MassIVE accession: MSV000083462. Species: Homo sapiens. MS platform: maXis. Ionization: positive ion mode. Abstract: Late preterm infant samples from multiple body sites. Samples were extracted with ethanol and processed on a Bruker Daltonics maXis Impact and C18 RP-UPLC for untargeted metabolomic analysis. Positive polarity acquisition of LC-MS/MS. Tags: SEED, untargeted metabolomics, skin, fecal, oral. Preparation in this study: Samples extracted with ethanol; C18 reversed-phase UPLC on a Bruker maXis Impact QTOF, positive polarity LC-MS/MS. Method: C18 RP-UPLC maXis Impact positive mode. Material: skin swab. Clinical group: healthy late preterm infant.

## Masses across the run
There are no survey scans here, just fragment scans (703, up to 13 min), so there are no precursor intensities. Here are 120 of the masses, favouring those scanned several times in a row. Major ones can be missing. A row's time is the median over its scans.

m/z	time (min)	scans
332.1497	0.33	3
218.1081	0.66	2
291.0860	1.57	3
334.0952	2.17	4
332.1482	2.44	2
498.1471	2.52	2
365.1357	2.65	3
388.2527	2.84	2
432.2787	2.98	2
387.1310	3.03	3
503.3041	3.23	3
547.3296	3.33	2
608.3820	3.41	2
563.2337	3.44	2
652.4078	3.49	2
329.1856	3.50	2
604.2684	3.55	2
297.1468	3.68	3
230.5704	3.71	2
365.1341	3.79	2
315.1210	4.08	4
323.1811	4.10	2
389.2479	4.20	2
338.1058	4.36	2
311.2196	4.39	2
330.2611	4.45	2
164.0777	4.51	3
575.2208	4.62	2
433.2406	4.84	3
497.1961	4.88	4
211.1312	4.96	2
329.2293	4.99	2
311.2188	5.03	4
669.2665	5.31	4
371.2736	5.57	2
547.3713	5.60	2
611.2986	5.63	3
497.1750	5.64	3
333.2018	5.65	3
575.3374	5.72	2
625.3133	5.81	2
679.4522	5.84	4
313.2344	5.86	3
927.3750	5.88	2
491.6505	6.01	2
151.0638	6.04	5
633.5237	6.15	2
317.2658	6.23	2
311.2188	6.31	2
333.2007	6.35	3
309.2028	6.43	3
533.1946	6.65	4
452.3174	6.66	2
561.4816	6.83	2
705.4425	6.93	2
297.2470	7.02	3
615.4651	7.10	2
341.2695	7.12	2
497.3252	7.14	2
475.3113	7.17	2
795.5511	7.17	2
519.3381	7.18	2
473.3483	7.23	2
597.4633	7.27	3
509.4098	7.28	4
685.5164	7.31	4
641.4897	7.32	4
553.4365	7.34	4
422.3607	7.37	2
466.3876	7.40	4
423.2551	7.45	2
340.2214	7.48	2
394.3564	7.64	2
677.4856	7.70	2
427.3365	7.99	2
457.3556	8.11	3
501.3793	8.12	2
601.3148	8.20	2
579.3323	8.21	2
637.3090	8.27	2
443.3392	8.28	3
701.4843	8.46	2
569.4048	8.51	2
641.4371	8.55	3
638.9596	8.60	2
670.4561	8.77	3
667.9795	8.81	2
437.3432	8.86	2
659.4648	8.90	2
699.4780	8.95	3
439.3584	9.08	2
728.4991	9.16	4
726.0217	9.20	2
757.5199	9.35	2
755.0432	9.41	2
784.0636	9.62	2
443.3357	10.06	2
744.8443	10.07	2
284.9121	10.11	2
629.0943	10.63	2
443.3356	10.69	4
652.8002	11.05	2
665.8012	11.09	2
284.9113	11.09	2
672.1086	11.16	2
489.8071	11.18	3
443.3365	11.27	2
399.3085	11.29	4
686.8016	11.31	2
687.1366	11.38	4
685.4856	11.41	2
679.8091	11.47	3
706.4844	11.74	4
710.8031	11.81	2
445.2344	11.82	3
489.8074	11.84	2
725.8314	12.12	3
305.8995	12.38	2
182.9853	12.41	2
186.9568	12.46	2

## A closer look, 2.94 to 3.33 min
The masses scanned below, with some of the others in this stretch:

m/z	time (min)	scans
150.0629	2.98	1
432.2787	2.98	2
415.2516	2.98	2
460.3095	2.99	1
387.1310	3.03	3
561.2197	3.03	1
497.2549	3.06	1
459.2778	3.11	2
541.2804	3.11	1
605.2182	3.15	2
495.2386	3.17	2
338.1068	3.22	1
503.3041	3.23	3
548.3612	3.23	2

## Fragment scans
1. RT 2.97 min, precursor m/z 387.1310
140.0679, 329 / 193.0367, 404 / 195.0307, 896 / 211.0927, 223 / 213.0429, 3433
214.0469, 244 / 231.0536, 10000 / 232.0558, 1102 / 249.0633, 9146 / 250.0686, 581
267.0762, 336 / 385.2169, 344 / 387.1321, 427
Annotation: Ranked ion formulas (unconfirmed): C18H19N4O6+, score 0.15.

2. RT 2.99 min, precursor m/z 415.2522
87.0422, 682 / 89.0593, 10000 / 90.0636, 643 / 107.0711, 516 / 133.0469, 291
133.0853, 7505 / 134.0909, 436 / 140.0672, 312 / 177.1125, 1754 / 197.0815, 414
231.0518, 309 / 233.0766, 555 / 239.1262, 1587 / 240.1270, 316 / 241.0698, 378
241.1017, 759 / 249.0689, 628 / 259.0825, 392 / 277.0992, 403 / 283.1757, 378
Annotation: [M+H]+ of C18H38O10, probably Nonaethylene glycol, OCCOCCOCCOCCOCCOCCOCCOCCOCCO. (p = 0.82). Class: Organooxygen compounds.
Candidates for C18H38O10 [M+H]+, with the chance of each: Nonaethylene glycol, OCCOCCOCCOCCOCCOCCOCCOCCOCCO (82%) | other (18%)
Peak assignments: 89.0593: C4H9O2+ | 107.0711: C4H11O3+ | 133.0853: C6H13O3+ | 177.1125: C8H17O4+ | 197.0815: C10H13O4+

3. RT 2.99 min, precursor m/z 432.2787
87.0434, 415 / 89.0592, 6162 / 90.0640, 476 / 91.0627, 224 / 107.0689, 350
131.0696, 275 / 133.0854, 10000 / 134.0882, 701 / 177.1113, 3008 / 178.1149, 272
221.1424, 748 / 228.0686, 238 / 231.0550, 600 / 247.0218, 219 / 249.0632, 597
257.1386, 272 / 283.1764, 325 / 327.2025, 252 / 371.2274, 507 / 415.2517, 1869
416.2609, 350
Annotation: Comes out with scan 2, and the two masses fit one molecule, C18H38O10, as [M+H]+ there and [M+NH4]+ here. [M+NH4]+ of C18H38O10, probably Nonaethylene glycol, OCCOCCOCCOCCOCCOCCOCCOCCOCCO. (p = 0.86). Class: Organooxygen compounds.
Candidates for C18H38O10 [M+NH4]+, with the chance of each: Nonaethylene glycol, OCCOCCOCCOCCOCCOCCOCCOCCOCCO (86%) | other (14%)
Peak assignments: 87.0434: C4H7O2+ | 89.0592: C4H9O2+ | 133.0854: C6H13O3+ | 177.1113: C8H17O4+ | 371.2274: C16H35O9+ (loss of C2H7NO) | 415.2517: C18H39O10+ (loss of NH3)

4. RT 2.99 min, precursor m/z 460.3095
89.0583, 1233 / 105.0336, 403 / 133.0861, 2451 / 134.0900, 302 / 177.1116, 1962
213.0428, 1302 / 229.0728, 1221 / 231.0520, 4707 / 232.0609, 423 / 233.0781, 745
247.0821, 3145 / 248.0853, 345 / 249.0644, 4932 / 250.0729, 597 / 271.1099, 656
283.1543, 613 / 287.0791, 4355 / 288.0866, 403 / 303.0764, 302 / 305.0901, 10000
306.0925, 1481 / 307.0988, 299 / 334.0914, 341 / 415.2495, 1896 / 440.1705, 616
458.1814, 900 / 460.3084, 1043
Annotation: Best ion formula, uncertain: C20H46NO10+. This scan alone may not settle the call.

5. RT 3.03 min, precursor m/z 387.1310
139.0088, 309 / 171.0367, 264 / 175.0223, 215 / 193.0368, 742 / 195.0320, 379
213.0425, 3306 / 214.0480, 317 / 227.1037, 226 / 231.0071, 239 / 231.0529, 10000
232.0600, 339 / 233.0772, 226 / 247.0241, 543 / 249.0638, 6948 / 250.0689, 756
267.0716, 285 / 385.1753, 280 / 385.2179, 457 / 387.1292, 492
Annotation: Ranked ion formulas (unconfirmed): C18H19N4O6+, score 0.21.

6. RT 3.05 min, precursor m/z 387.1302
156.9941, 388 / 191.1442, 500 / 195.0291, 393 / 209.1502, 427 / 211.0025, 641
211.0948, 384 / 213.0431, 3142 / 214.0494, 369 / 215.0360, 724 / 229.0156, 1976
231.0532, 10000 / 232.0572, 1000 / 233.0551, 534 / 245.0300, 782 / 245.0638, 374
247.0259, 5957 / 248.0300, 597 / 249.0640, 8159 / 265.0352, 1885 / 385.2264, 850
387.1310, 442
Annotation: Ranked ion formulas (unconfirmed): C18H19N4O6+, score 0.14.

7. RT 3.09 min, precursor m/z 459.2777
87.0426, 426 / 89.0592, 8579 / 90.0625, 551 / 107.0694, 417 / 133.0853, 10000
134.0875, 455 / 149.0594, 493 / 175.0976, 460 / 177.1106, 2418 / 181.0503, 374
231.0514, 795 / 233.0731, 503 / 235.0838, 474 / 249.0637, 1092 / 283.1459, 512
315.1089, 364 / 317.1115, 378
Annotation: [M+H]+ of C20H42O11, probably decaethylene glycol, OCCOCCOCCOCCOCCOCCOCCOCCOCCOCCO. (p = 0.88). Class: Organooxygen compounds.
Candidates for C20H42O11 [M+H]+, with the chance of each: decaethylene glycol, OCCOCCOCCOCCOCCOCCOCCOCCOCCOCCO (88%) | other (12%)
Peak assignments: 87.0426: C4H7O2+ | 89.0592: C4H9O2+ | 107.0694: C4H11O3+ | 133.0853: C6H13O3+ | 149.0594: C9H9O2+ | 175.0976: C8H15O4+ | 177.1106: C8H17O4+ | 231.0514: C9H11O7+ | 235.0838: C9H15O7+ | 249.0637: C9H13O8+

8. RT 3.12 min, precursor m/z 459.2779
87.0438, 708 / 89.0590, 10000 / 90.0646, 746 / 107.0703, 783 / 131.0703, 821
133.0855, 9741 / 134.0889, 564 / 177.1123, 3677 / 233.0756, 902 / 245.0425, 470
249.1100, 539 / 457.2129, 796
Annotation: [M+H]+ of C20H42O11, probably decaethylene glycol, OCCOCCOCCOCCOCCOCCOCCOCCOCCOCCO. (p = 0.90).
Candidates for C20H42O11 [M+H]+, with the chance of each: decaethylene glycol, OCCOCCOCCOCCOCCOCCOCCOCCOCCOCCO (90%) | other (10%)
Peak assignments: 87.0438: C4H7O2+ | 89.0590: C4H9O2+ | 107.0703: C4H11O3+ | 131.0703: C6H11O3+ | 133.0855: C6H13O3+ | 177.1123: C8H17O4+ | 249.1100: C14H17O4+

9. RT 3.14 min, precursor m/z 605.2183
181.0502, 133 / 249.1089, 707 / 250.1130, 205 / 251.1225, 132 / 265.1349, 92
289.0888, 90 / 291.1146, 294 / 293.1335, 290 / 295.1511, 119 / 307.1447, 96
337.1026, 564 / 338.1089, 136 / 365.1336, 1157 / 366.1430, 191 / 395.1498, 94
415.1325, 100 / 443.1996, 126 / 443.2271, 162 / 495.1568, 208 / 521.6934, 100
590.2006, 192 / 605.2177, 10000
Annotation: [M+Na]+ of C28H38O13; a weak lead is Lyoniresinol 9'-glucoside, COc1cc(C2c3c(cc(OC)c(O)c3OC)CC(CO)C2COC2OC(CO)C(O)C(O)C2O)cc(OC)c1O or something close to it. This scan alone may not settle the call. (p = 0.66).
Candidates for C28H38O13 [M+Na]+, with the chance of each: Lyoniresinol 9'-glucoside, COc1cc(C2c3c(cc(OC)c(O)c3OC)CC(CO)C2COC2OC(CO)C(O)C(O)C2O)cc(OC)c1O (35%) | Lyoniresinol 9-glucoside, COc1cc(C2c3c(cc(OC)c(O)c3OC)CC(COC3OC(CO)C(O)C(O)C3O)C2CO)cc(OC)c1O (7%) | other (58%)
Peak assignments: 181.0502: C9H9O4+ | 249.1089: C12H18NaO4+ | 337.1026: C18H18NaO5+ | 415.1325: C20H24NaO8+ (loss of C8H14O5) | 443.1996: C23H32NaO7+ (loss of C5H6O6) | 605.2177: C28H38NaO13+ (precursor)

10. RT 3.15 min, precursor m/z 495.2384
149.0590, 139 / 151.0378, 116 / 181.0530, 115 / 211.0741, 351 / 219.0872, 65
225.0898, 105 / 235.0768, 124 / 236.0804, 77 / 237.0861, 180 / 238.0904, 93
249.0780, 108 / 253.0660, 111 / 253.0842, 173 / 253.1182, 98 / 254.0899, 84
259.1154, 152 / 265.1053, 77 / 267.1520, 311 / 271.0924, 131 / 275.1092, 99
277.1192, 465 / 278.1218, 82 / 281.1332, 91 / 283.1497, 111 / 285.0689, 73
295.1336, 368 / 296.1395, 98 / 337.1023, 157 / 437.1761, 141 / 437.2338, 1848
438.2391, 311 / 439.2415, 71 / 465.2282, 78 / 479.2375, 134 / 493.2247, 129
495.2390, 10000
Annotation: Best ion formula, uncertain: C20H40NaO12+. This scan alone may not settle the call. (p = 0.72).
Peak assignments: 249.0780: C13H13O5+ | 275.1092: C10H20NaO7+ | 283.1497: C13H24NaO5+ | 465.2282: C19H38NaO11+ (loss of CH2O) | 495.2390: C20H40NaO12+ (precursor)

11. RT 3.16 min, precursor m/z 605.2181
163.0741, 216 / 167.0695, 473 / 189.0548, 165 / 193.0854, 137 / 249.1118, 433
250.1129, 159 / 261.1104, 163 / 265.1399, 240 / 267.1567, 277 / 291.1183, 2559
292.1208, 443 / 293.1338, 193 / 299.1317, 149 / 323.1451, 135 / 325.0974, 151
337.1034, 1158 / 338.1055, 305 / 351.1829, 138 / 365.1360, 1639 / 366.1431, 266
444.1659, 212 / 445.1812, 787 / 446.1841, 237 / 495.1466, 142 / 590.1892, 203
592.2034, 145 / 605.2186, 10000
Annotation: Likely Lyoniresinol 9'-glucoside, COc1cc(C2c3c(cc(OC)c(O)c3OC)CC(CO)C2COC2OC(CO)C(O)C(O)C2O)cc(OC)c1O or a close isomer (C28H38O13, [M+Na]+). (p = 0.72). Class: Lignan glycosides.
Peak assignments: 265.1399: C13H22NaO4+ | 337.1034: C18H18NaO5+ | 351.1829: C19H27O6+ | 365.1360: C20H22NaO5+ | 445.1812: C22H30NaO8+ (loss of C6H8O5) | 605.2186: C28H38NaO13+ (precursor)

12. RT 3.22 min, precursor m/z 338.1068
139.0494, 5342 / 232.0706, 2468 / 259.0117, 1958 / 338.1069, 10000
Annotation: Best ion formula, uncertain: C18H18NaO5+. The selected precursor is its M+1 isotope peak.

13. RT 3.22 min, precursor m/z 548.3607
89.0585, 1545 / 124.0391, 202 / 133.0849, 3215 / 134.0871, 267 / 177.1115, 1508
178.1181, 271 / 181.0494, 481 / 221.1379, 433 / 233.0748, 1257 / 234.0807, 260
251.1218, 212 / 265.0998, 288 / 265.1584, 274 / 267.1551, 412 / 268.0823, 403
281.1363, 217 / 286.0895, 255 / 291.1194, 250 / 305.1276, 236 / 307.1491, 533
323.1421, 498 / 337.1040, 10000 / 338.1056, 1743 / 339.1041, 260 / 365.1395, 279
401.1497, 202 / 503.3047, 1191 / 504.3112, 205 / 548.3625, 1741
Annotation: Best ion formula, uncertain: C24H54NO12+. This scan alone may not settle the call. Much of the strong signal is not assigned to this ion.

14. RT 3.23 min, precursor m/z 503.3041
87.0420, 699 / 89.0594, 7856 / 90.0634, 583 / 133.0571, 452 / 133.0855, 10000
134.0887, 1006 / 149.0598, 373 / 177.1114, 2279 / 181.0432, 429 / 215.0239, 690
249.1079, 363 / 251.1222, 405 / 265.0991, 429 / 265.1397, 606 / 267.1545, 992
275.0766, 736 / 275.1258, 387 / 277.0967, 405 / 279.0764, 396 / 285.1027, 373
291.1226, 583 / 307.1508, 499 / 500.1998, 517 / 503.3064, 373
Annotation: [M+H]+ of C22H46O12, probably undecaethylene glycol, OCCOCCOCCOCCOCCOCCOCCOCCOCCOCCOCCO. (p = 0.87). Class: Organooxygen compounds. This scan alone may not settle the call.
Candidates for C22H46O12 [M+H]+, with the chance of each: undecaethylene glycol, OCCOCCOCCOCCOCCOCCOCCOCCOCCOCCOCCO (87%) | other (13%)
Peak assignments: 89.0594: C4H9O2+ | 133.0855: C6H13O3+ | 177.1114: C8H17O4+ | 275.0766: C11H15O8+ | 503.3064: C22H47O12+ (precursor)

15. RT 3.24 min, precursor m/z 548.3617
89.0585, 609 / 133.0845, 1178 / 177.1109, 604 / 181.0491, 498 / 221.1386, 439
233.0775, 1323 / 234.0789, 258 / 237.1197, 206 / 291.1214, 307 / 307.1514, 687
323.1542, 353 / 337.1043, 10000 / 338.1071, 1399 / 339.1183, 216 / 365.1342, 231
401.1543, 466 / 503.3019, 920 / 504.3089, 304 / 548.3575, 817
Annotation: Best ion formula, uncertain: C24H54NO12+. This scan alone may not settle the call. Much of the strong signal is not assigned to this ion.

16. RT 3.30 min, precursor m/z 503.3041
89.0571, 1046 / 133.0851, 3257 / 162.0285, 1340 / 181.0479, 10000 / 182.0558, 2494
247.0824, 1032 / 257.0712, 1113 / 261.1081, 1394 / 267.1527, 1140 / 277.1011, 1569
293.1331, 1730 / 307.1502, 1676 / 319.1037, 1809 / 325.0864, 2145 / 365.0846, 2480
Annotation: Composition C22H47O12+; not identified further. This scan alone may not settle the call. Much of the strong signal is not assigned to this ion.

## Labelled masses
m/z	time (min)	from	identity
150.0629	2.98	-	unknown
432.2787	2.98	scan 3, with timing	probably [M+NH4]+ of the molecule that gives 415.2516 (likely Nonaethylene glycol), usually a lab contaminant
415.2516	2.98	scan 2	likely Nonaethylene glycol, C18H38O10 [M+H]+, usually a lab contaminant
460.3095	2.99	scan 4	tentatively C20H46NO10+
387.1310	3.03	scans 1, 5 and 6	unknown
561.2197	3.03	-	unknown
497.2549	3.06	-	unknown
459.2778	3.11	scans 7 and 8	likely decaethylene glycol, C20H42O11 [M+H]+, usually a lab contaminant
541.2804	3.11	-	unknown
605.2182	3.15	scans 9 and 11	likely Lyoniresinol 9'-glucoside or an isomer, C28H38O13 [M+Na]+
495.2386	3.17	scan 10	tentatively C20H40NaO12+
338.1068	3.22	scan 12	perhaps an isotope peak of C18H18NaO5+
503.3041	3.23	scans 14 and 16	likely undecaethylene glycol, C22H46O12 [M+H]+, usually a lab contaminant
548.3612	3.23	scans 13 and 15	tentatively C24H54NO12+ (the spectrum may be mixed)

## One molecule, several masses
- At 2.98 min, 2 masses probably come from one molecule, likely Nonaethylene glycol (C18H38O10), usually a lab contaminant: 415.2516 [M+H]+ and 432.2787 [M+NH4]+.